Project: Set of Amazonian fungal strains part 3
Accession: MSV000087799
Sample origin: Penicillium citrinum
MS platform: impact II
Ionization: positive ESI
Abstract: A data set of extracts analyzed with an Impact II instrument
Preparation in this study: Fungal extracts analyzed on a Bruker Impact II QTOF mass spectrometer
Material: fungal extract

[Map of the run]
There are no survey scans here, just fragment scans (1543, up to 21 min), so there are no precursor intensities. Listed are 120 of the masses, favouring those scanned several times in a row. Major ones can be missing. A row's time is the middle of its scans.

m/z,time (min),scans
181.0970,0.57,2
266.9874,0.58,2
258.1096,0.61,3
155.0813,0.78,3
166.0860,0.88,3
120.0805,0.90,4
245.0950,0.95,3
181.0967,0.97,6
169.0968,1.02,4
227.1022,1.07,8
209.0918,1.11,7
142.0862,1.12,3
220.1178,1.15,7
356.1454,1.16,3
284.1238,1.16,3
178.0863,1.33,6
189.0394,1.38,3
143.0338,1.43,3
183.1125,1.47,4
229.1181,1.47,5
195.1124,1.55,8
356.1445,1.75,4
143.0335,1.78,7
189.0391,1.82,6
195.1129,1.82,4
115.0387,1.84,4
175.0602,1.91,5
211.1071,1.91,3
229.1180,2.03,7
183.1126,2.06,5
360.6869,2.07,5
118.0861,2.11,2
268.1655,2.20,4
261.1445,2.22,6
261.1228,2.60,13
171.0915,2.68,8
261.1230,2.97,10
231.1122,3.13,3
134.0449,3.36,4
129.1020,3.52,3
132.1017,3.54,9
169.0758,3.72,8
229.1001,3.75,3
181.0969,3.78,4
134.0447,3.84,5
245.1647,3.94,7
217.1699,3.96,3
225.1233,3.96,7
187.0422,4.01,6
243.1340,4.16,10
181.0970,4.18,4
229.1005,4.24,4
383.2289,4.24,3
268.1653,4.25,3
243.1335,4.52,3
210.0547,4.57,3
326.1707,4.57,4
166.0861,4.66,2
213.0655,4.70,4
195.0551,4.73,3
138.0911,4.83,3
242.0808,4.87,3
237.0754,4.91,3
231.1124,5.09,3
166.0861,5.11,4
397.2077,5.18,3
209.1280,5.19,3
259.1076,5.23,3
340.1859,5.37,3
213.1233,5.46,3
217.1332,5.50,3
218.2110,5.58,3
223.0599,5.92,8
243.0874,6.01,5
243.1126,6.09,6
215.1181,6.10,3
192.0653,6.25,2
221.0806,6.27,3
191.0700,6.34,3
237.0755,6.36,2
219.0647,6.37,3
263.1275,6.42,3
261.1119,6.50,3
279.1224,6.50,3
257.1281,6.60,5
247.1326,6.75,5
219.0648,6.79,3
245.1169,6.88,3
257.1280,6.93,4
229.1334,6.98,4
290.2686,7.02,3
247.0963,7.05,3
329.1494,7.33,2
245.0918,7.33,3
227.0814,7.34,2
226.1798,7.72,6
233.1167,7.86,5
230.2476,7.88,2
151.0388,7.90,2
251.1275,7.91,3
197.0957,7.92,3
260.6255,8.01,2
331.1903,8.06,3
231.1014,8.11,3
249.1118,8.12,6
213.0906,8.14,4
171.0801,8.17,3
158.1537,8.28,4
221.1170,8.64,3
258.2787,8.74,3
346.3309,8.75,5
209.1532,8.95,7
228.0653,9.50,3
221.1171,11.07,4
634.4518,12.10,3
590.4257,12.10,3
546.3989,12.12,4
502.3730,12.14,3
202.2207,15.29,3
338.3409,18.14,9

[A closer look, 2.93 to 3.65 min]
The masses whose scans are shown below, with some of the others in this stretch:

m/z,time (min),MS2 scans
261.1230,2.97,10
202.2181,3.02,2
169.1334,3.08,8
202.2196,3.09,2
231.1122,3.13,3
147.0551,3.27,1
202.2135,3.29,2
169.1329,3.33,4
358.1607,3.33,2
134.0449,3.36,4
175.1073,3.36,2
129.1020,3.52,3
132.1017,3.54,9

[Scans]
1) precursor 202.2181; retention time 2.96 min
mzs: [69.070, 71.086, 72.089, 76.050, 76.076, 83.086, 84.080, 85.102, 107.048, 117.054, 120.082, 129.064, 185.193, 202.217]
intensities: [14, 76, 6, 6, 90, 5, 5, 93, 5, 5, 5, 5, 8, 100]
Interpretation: Likely formula C12H27NO ([M+H]+, ion C12H28NO+).
Assigned peaks: m/z 202.217 C12H28NO+ precursor; m/z 85.102 C6H13+; m/z 84.080 C5H10N+; m/z 83.086 C6H11+; m/z 76.076 C3H10NO+; m/z 71.086 C5H11+; m/z 69.070 C5H9+

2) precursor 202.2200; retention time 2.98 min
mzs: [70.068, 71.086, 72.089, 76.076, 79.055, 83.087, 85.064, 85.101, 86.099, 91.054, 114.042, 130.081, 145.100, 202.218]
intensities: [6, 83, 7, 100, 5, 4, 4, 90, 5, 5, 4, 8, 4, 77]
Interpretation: Unknown.

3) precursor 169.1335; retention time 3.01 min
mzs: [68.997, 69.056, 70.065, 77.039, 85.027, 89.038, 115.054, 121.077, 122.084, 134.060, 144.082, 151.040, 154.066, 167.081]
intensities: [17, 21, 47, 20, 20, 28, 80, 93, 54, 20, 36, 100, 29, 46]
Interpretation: Best ion formula, uncertain: C9H17N2O+. A better scan would help confirm this. Much of the strong signal is not assigned to this ion.

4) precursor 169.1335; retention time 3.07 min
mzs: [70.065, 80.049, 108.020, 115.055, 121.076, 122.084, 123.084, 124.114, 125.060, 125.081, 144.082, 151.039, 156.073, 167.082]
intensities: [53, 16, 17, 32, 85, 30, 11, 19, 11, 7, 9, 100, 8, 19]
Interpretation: Best ion formula, uncertain: C9H17N2O+. A better scan would help confirm this.

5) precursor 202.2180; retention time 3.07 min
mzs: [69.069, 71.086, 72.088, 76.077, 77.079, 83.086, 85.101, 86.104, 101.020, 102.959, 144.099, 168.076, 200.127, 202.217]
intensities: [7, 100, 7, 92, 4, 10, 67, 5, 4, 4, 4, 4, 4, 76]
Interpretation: Likely formula C12H27NO ([M+H]+, ion C12H28NO+).
Assigned peaks: m/z 202.217 C12H28NO+ precursor; m/z 85.101 C6H13+; m/z 83.086 C6H11+; m/z 76.077 C3H10NO+; m/z 71.086 C5H11+; m/z 69.069 C5H9+

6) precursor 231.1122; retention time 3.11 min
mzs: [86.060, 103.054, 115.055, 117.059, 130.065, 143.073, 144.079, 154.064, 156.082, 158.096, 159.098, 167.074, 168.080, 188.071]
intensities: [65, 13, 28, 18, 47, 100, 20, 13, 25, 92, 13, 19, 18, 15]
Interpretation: Tentative: Tetrahydroharman-3-carboxylic acid (C13H14N2O2, [M+H]+), C(=O)(O)C1Cc2c([nH]c3ccccc23)C(C)N1, or a close isomer.
Assigned peaks: m/z 168.080 C12H10N+ (loss of CH5NO2); m/z 158.096 C11H12N+ (loss of C2H3NO2); m/z 156.082 C11H10N+ (loss of C2H5NO2); m/z 154.064 C11H8N+ (loss of C2H7NO2); m/z 143.073 C10H9N+•; m/z 130.065 C9H8N+; m/z 115.055 C9H7+; m/z 103.054 C8H7+

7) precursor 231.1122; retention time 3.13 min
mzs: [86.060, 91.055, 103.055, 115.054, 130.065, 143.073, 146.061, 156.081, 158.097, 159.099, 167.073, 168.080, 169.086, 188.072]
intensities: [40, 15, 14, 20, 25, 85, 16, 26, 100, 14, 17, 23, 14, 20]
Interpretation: Level 3: C13H14N2O2 | [M+H]+ | Tetrahydroharman-3-carboxylic acid or isomer | C1c2c([nH]c3ccccc23)C(C)NC1C(=O)O.
Assigned peaks: m/z 168.080 C12H10N+ (loss of CH5NO2); m/z 167.073 C12H9N+•; m/z 158.097 C11H12N+ (loss of C2H3NO2); m/z 156.081 C11H10N+ (loss of C2H5NO2); m/z 146.061 C9H8NO+ (loss of C4H7NO); m/z 143.073 C10H9N+•; m/z 130.065 C9H8N+; m/z 115.054 C9H7+; m/z 103.055 C8H7+; m/z 91.055 C7H7+

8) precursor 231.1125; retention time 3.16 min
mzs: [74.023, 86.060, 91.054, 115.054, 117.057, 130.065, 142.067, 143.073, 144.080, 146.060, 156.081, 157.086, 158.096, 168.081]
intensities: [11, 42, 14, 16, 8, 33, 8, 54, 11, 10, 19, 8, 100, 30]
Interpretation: Level 3: C13H14N2O2 | [M+H]+ | Tetrahydroharman-3-carboxylic acid or isomer | CC1NC(C(=O)O)Cc2c1[nH]c1ccccc21.
Assigned peaks: m/z 168.081 C12H10N+ (loss of CH5NO2); m/z 158.096 C11H12N+ (loss of C2H3NO2); m/z 156.081 C11H10N+ (loss of C2H5NO2); m/z 146.060 C9H8NO+ (loss of C4H7NO); m/z 144.080 C10H10N+ (loss of C3H5NO2); m/z 143.073 C10H9N+•; m/z 130.065 C9H8N+; m/z 115.054 C9H7+; m/z 91.054 C7H7+; m/z 74.023 C2H4NO2+

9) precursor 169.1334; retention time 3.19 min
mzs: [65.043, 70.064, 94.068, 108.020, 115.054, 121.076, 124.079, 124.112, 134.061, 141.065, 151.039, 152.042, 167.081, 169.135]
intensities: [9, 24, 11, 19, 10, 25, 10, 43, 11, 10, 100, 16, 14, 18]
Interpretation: Best ion formula, uncertain: C9H17N2O+. A better scan would help confirm this. Much of the strong signal is not assigned to this ion.

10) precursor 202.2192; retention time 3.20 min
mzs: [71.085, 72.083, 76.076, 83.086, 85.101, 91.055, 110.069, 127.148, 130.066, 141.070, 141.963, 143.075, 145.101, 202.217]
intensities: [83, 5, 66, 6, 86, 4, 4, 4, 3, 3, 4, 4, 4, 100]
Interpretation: Unknown.

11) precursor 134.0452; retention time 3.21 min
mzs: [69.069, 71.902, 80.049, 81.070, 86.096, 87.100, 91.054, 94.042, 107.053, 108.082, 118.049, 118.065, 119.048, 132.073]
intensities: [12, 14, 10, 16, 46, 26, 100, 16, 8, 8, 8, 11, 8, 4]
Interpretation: Low-mass fragments fit 118.049 C4H8NO3+, 80.049 C5H6N+.

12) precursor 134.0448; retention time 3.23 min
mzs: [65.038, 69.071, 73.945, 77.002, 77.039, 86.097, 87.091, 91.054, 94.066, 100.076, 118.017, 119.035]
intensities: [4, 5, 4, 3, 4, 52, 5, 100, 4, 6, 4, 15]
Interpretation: Best ion formula, uncertain: C4H8NO4+. Much of the strong signal is not assigned to this ion.

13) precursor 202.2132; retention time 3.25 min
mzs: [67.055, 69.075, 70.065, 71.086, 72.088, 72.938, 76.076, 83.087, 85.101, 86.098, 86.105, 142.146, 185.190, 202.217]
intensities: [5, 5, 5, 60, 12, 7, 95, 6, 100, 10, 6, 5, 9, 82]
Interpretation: Likely formula C12H27NO ([M+H]+, ion C12H28NO+).
Assigned peaks: m/z 202.217 C12H28NO+ precursor; m/z 185.190 C12H25O+ (loss of NH3); m/z 85.101 C6H13+; m/z 76.076 C3H10NO+; m/z 71.086 C5H11+; m/z 70.065 C4H8N+; m/z 67.055 C5H7+

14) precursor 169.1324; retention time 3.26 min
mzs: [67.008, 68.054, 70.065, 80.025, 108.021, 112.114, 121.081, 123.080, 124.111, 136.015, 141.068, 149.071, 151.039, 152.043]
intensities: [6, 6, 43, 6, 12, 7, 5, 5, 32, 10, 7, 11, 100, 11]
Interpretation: Best ion formula, uncertain: C9H17N2O+. A better scan would help confirm this. Much of the strong signal is not assigned to this ion.

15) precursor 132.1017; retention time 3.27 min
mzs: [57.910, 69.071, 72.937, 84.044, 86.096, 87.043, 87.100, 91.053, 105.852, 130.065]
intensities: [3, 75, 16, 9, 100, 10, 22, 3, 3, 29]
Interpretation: Ion formula C6H14NO2+; adduct and structure open. A better scan would help confirm this.

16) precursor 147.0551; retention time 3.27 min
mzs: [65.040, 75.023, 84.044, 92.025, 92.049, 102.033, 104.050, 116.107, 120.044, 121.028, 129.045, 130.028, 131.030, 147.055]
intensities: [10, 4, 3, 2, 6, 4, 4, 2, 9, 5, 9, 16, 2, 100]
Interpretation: Tentatively 4-quinazolinol, Oc1ncnc2ccccc12 (C8H6N2O, [M+H]+).
Ranked candidates for C8H6N2O [M+H]+: 4-quinazolinol, Oc1ncnc2ccccc12: 0.63; something else: 0.37
Assigned peaks: m/z 147.055 C8H7N2O+ precursor; m/z 129.045 C8H5N2+ (loss of H2O); m/z 120.044 C7H6NO+ (loss of HCN); m/z 104.050 C7H6N+ (loss of HNCO); m/z 102.033 C7H4N+ (loss of CH3NO); m/z 92.049 C6H6N+ (loss of C2HNO); m/z 92.025 C6H4O+•

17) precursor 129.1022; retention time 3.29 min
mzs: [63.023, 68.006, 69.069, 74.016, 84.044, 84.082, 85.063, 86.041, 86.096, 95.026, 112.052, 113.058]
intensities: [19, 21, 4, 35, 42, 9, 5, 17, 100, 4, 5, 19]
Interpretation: Ion formula C6H13N2O+; adduct and structure open. May be an in-source fragment.
Assigned peaks: m/z 86.096 C5H12N+ (loss of HNCO); m/z 84.044 C4H6NO+ (loss of C2H7N); m/z 63.023 C5H3+

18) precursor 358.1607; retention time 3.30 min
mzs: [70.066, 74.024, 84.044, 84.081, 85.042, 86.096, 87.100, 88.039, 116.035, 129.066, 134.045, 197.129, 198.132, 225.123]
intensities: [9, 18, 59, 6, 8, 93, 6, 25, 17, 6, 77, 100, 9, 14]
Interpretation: Likely formula C15H23N3O7 ([M+H]+, ion C15H24N3O7+).
Assigned peaks: m/z 225.123 C11H17N2O3+; m/z 197.129 C10H17N2O2+; m/z 134.045 C4H8NO4+; m/z 129.066 C5H9N2O2+; m/z 116.035 C4H6NO3+; m/z 88.039 C3H6NO2+; m/z 86.096 C5H12N+; m/z 84.081 C5H10N+; m/z 84.044 C4H6NO+; m/z 74.024 C2H4NO2+; m/z 70.066 C4H8N+

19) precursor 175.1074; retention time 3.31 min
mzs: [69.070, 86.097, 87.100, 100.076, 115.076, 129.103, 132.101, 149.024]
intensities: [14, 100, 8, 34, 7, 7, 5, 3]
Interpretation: Likely formula C7H14N2O3 ([M+H]+, ion C7H15N2O3+).
Ranked candidates for C7H14N2O3 [M+H]+: 2-(carbamoylamino)-3-methylpentanoic acid, CCC(C)C(NC(N)=O)C(=O)O: 0.40; CC(C)CC(NC(N)=O)C(=O)O: 0.04; something else: 0.56
Assigned peaks: m/z 132.101 C6H14NO2+ (loss of HNCO); m/z 129.103 C6H13N2O+ (loss of CH2O2); m/z 115.076 C6H11O2+ (loss of CH4N2O); m/z 100.076 C5H10NO+ (loss of C2H5NO2); m/z 86.097 C5H12N+ (loss of C2H3NO3); m/z 69.070 C5H9+

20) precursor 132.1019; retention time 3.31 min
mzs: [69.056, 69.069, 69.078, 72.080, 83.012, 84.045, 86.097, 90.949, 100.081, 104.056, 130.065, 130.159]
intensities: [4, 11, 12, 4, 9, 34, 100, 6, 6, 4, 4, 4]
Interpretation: Ion formula C6H14NO2+; adduct and structure open. May be an in-source fragment.
Assigned peaks: m/z 86.097 C5H12N+ (loss of CH2O2); m/z 84.045 C4H6NO+; m/z 72.080 C4H10N+ (loss of C2H4O2); m/z 69.069 C5H9+ (loss of CH5NO2)

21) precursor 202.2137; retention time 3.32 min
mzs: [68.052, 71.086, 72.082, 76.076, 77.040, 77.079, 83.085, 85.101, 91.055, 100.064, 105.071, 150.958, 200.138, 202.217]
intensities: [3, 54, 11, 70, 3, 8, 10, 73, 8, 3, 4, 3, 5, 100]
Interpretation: Likely formula C12H27NO ([M+H]+, ion C12H28NO+).
Assigned peaks: m/z 202.217 C12H28NO+ precursor; m/z 85.101 C6H13+; m/z 83.085 C6H11+; m/z 76.076 C3H10NO+; m/z 71.086 C5H11+

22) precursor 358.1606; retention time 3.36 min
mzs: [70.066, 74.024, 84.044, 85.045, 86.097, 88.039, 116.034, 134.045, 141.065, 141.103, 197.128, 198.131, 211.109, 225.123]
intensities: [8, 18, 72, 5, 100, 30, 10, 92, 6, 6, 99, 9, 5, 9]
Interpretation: Likely formula C15H23N3O7 ([M+H]+, ion C15H24N3O7+).
Ranked candidates: CC(C)CC(NC(=O)C1CCC(=O)N1)C(=O)NC(CC(=O)O)C(=O)O as [M+H]+ (in silico): 0.16; Glu-Leu-Asp, CC(C)CC(NC(=O)C(N)CCC(=O)O)C(=O)NC(CC(=O)O)C(=O)O as [M+H-H2O]+: 0.04; something else: 0.80
Assigned peaks: m/z 225.123 C11H17N2O3+; m/z 211.109 C10H15N2O3+; m/z 197.128 C10H17N2O2+; m/z 141.103 C7H13N2O+; m/z 141.065 C6H9N2O2+; m/z 134.045 C4H8NO4+; m/z 116.034 C4H6NO3+; m/z 88.039 C3H6NO2+; m/z 86.097 C5H12N+; m/z 84.044 C4H6NO+; m/z 74.024 C2H4NO2+; m/z 70.066 C4H8N+

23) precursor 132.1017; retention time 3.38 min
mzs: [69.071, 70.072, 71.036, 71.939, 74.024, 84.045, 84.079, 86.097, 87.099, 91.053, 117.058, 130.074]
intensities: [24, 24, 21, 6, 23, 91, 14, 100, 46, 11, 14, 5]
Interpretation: Ion formula C6H14NO2+; adduct and structure open. May be an in-source fragment.
Assigned peaks: m/z 86.097 C5H12N+ (loss of CH2O2); m/z 84.045 C4H6NO+; m/z 74.024 C2H4NO2+ (loss of C4H10); m/z 69.071 C5H9+ (loss of CH5NO2)

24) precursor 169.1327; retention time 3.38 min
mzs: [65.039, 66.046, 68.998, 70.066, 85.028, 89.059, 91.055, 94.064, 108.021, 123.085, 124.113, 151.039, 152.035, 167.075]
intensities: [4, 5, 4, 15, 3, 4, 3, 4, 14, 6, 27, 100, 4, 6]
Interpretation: Best ion formula, uncertain: C9H17N2O+. A better scan would help confirm this. Much of the strong signal is not assigned to this ion.

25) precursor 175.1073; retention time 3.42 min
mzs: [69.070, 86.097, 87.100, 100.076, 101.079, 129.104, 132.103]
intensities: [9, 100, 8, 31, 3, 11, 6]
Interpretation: [M+H]+ of C7H14N2O3; a weak lead is 2-(carbamoylamino)-3-methylpentanoic acid, CCC(C)C(NC(N)=O)C(=O)O or something close to it. Likely class: Carboxylic acids and derivatives.
Ranked candidates for C7H14N2O3 [M+H]+: 2-(carbamoylamino)-3-methylpentanoic acid, CCC(C)C(NC(N)=O)C(=O)O: 0.40; CC(C)CC(NC(N)=O)C(=O)O: 0.04; something else: 0.56
Assigned peaks: m/z 132.103 C6H14NO2+ (loss of HNCO); m/z 100.076 C5H10NO+ (loss of C2H5NO2); m/z 86.097 C5H12N+ (loss of C2H3NO3); m/z 69.070 C5H9+

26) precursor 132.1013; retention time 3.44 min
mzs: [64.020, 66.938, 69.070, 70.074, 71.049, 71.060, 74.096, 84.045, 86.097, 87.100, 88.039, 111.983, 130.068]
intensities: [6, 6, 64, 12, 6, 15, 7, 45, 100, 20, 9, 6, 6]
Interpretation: Ion formula C6H14NO2+; adduct and structure open. May be an in-source fragment.
Assigned peaks: m/z 88.039 C3H6NO2+ (loss of C3H8); m/z 86.097 C5H12N+ (loss of CH2O2); m/z 84.045 C4H6NO+; m/z 74.096 C4H12N+ (loss of C2H2O2); m/z 71.049 C4H7O+ (loss of C2H7NO); m/z 69.070 C5H9+ (loss of CH5NO2)

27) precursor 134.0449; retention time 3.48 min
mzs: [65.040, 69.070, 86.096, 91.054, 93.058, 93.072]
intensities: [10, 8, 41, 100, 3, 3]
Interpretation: Best ion formula, uncertain: C4H8NO4+. Much of the strong signal is not assigned to this ion.

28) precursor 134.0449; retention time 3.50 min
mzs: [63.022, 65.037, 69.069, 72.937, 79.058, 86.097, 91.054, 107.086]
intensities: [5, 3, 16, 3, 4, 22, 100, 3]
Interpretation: Best ion formula, uncertain: C4H8NO4+. Much of the strong signal is not assigned to this ion.

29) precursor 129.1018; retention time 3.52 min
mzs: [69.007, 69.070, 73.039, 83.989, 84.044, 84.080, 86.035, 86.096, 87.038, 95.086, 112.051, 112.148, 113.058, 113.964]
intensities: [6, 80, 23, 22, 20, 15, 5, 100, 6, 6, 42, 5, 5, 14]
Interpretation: Ion formula C6H13N2O+; adduct and structure open.
Ranked candidates for C6H12N2O [M+H]+: 5-isocyanatopentan-1-amine, NCCCCCN=C=O: 0.13; 4-ethyl-5-methylimidazolidin-2-one, CCC1NC(=O)NC1C: 0.05; piperidine-1-carboxamide, NC(=O)N1CCCCC1: 0.03; something else: 0.79
Assigned peaks: m/z 86.096 C5H12N+ (loss of HNCO); m/z 84.080 C5H10N+ (loss of CH3NO); m/z 84.044 C4H6NO+ (loss of C2H7N); m/z 73.039 C2H5N2O+ (loss of C4H8); m/z 69.070 C5H9+ (loss of CH4N2O)

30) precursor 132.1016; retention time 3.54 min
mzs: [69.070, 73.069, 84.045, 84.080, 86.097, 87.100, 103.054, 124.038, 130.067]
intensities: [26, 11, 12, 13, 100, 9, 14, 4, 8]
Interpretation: [M+H]+ of C6H13NO2; a weak lead is Leucine, CC(C)CC(N)C(=O)O or something close to it. Likely class: Carboxylic acids and derivatives.
Assigned peaks: m/z 86.097 C5H12N+ (loss of CH2O2); m/z 84.080 C5H10N+ (loss of CH4O2); m/z 84.045 C4H6NO+; m/z 69.070 C5H9+ (loss of CH5NO2)

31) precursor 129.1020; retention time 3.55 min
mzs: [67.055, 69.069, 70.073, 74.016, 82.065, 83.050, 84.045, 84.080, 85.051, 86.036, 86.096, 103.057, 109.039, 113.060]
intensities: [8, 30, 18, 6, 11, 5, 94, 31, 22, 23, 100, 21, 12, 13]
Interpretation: Likely formula C6H12N2O ([M+H]+, ion C6H13N2O+).
Assigned peaks: m/z 86.096 C5H12N+ (loss of HNCO); m/z 84.080 C5H10N+ (loss of CH3NO); m/z 84.045 C4H6NO+ (loss of C2H7N); m/z 83.050 C5H7O+ (loss of CH6N2); m/z 82.065 C5H8N+ (loss of CH5NO); m/z 69.069 C5H9+ (loss of CH4N2O); m/z 67.055 C5H7+ (loss of CH6N2O)

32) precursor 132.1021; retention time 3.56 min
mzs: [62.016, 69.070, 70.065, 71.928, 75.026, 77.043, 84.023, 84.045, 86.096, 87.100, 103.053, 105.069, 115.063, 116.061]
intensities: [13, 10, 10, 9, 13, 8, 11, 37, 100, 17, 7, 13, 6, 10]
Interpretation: Likely formula C6H13NO2 ([M+H]+, ion C6H14NO2+).
Ranked candidates for C6H13NO2 [M+H]+: Leucine, CC(C)CC(N)C(=O)O: 0.13; Norleucine, CCCCC(N)C(=O)O: 0.09; Isoleucine, CCC(C)C(N)C(=O)O: 0.04; something else: 0.74
Assigned peaks: m/z 86.096 C5H12N+ (loss of CH2O2); m/z 84.045 C4H6NO+; m/z 70.065 C4H8N+ (loss of C2H6O2); m/z 69.070 C5H9+ (loss of CH5NO2)

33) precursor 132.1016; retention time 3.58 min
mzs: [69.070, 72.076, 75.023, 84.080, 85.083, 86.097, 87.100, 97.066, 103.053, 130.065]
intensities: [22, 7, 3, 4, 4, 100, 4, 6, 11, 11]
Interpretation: Likely formula C6H13NO2 ([M+H]+, ion C6H14NO2+).
Ranked candidates for C6H13NO2 [M+H]+: Leucine, CC(C)CC(N)C(=O)O: 0.09; Isoleucine, CCC(C)C(N)C(=O)O: 0.05; Norleucine, CCCCC(N)C(=O)O: 0.05; something else: 0.81
Assigned peaks: m/z 86.097 C5H12N+ (loss of CH2O2); m/z 69.070 C5H9+ (loss of CH5NO2)

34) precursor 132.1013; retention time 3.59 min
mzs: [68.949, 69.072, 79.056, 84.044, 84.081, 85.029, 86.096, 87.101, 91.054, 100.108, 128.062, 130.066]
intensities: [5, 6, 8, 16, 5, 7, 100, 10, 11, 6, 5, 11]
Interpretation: Likely formula C6H13NO2 ([M+H]+, ion C6H14NO2+). A better scan would help confirm this.
Ranked candidates for C6H13NO2 [M+H]+: Leucine, CC(C)CC(N)C(=O)O: 0.08; Isoleucine, CCC(C)C(N)C(=O)O: 0.05; Norleucine, CCCCC(N)C(=O)O: 0.04; something else: 0.83
Assigned peaks: m/z 86.096 C5H12N+ (loss of CH2O2); m/z 84.081 C5H10N+ (loss of CH4O2); m/z 84.044 C4H6NO+

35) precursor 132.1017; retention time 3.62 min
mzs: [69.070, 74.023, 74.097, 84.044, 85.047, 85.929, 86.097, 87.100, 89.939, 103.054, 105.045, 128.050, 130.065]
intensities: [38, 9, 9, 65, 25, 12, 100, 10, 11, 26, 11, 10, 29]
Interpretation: Likely formula C6H13NO2 ([M+H]+, ion C6H14NO2+).
Ranked candidates for C6H13NO2 [M+H]+: Norleucine, CCCCC(N)C(=O)O: 0.19; Leucine, CC(C)CC(N)C(=O)O: 0.07; Isoleucine, CCC(C)C(N)C(=O)O: 0.06; something else: 0.68
Assigned peaks: m/z 86.097 C5H12N+ (loss of CH2O2); m/z 84.044 C4H6NO+; m/z 74.097 C4H12N+ (loss of C2H2O2); m/z 74.023 C2H4NO2+ (loss of C4H10); m/z 69.070 C5H9+ (loss of CH5NO2)

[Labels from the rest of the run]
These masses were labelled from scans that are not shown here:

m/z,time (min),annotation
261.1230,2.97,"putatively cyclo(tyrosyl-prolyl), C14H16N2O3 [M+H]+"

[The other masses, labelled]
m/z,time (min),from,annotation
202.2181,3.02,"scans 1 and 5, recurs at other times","probably C12H27NO [M+H]+ (perhaps background, or a peak's tail)"
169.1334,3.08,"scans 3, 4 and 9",tentatively C9H17N2O+ (the spectrum may be mixed)
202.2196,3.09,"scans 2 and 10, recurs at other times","not assigned (perhaps background, or a peak's tail)"
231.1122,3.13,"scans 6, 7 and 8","tentatively Tetrahydroharman-3-carboxylic acid or an isomer, C13H14N2O2 [M+H]+"
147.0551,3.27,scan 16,"tentatively 4-quinazolinol, C8H6N2O [M+H]+"
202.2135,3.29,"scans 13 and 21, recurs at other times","probably C12H27NO [M+H]+ (perhaps background, or a peak's tail)"
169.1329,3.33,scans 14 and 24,tentatively C9H17N2O+ (the spectrum may be mixed)
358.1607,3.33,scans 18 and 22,probably C15H23N3O7 [M+H]+
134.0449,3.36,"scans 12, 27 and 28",tentatively C4H8NO4+ (the spectrum may be mixed)
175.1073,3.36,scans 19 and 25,"tentatively 2-(carbamoylamino)-3-methylpentanoic acid or an isomer, C7H14N2O3 [M+H]+"
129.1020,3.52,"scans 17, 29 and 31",probably C6H12N2O [M+H]+
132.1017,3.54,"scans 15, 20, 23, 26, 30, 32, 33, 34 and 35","tentatively Leucine or an isomer, C6H13NO2 [M+H]+"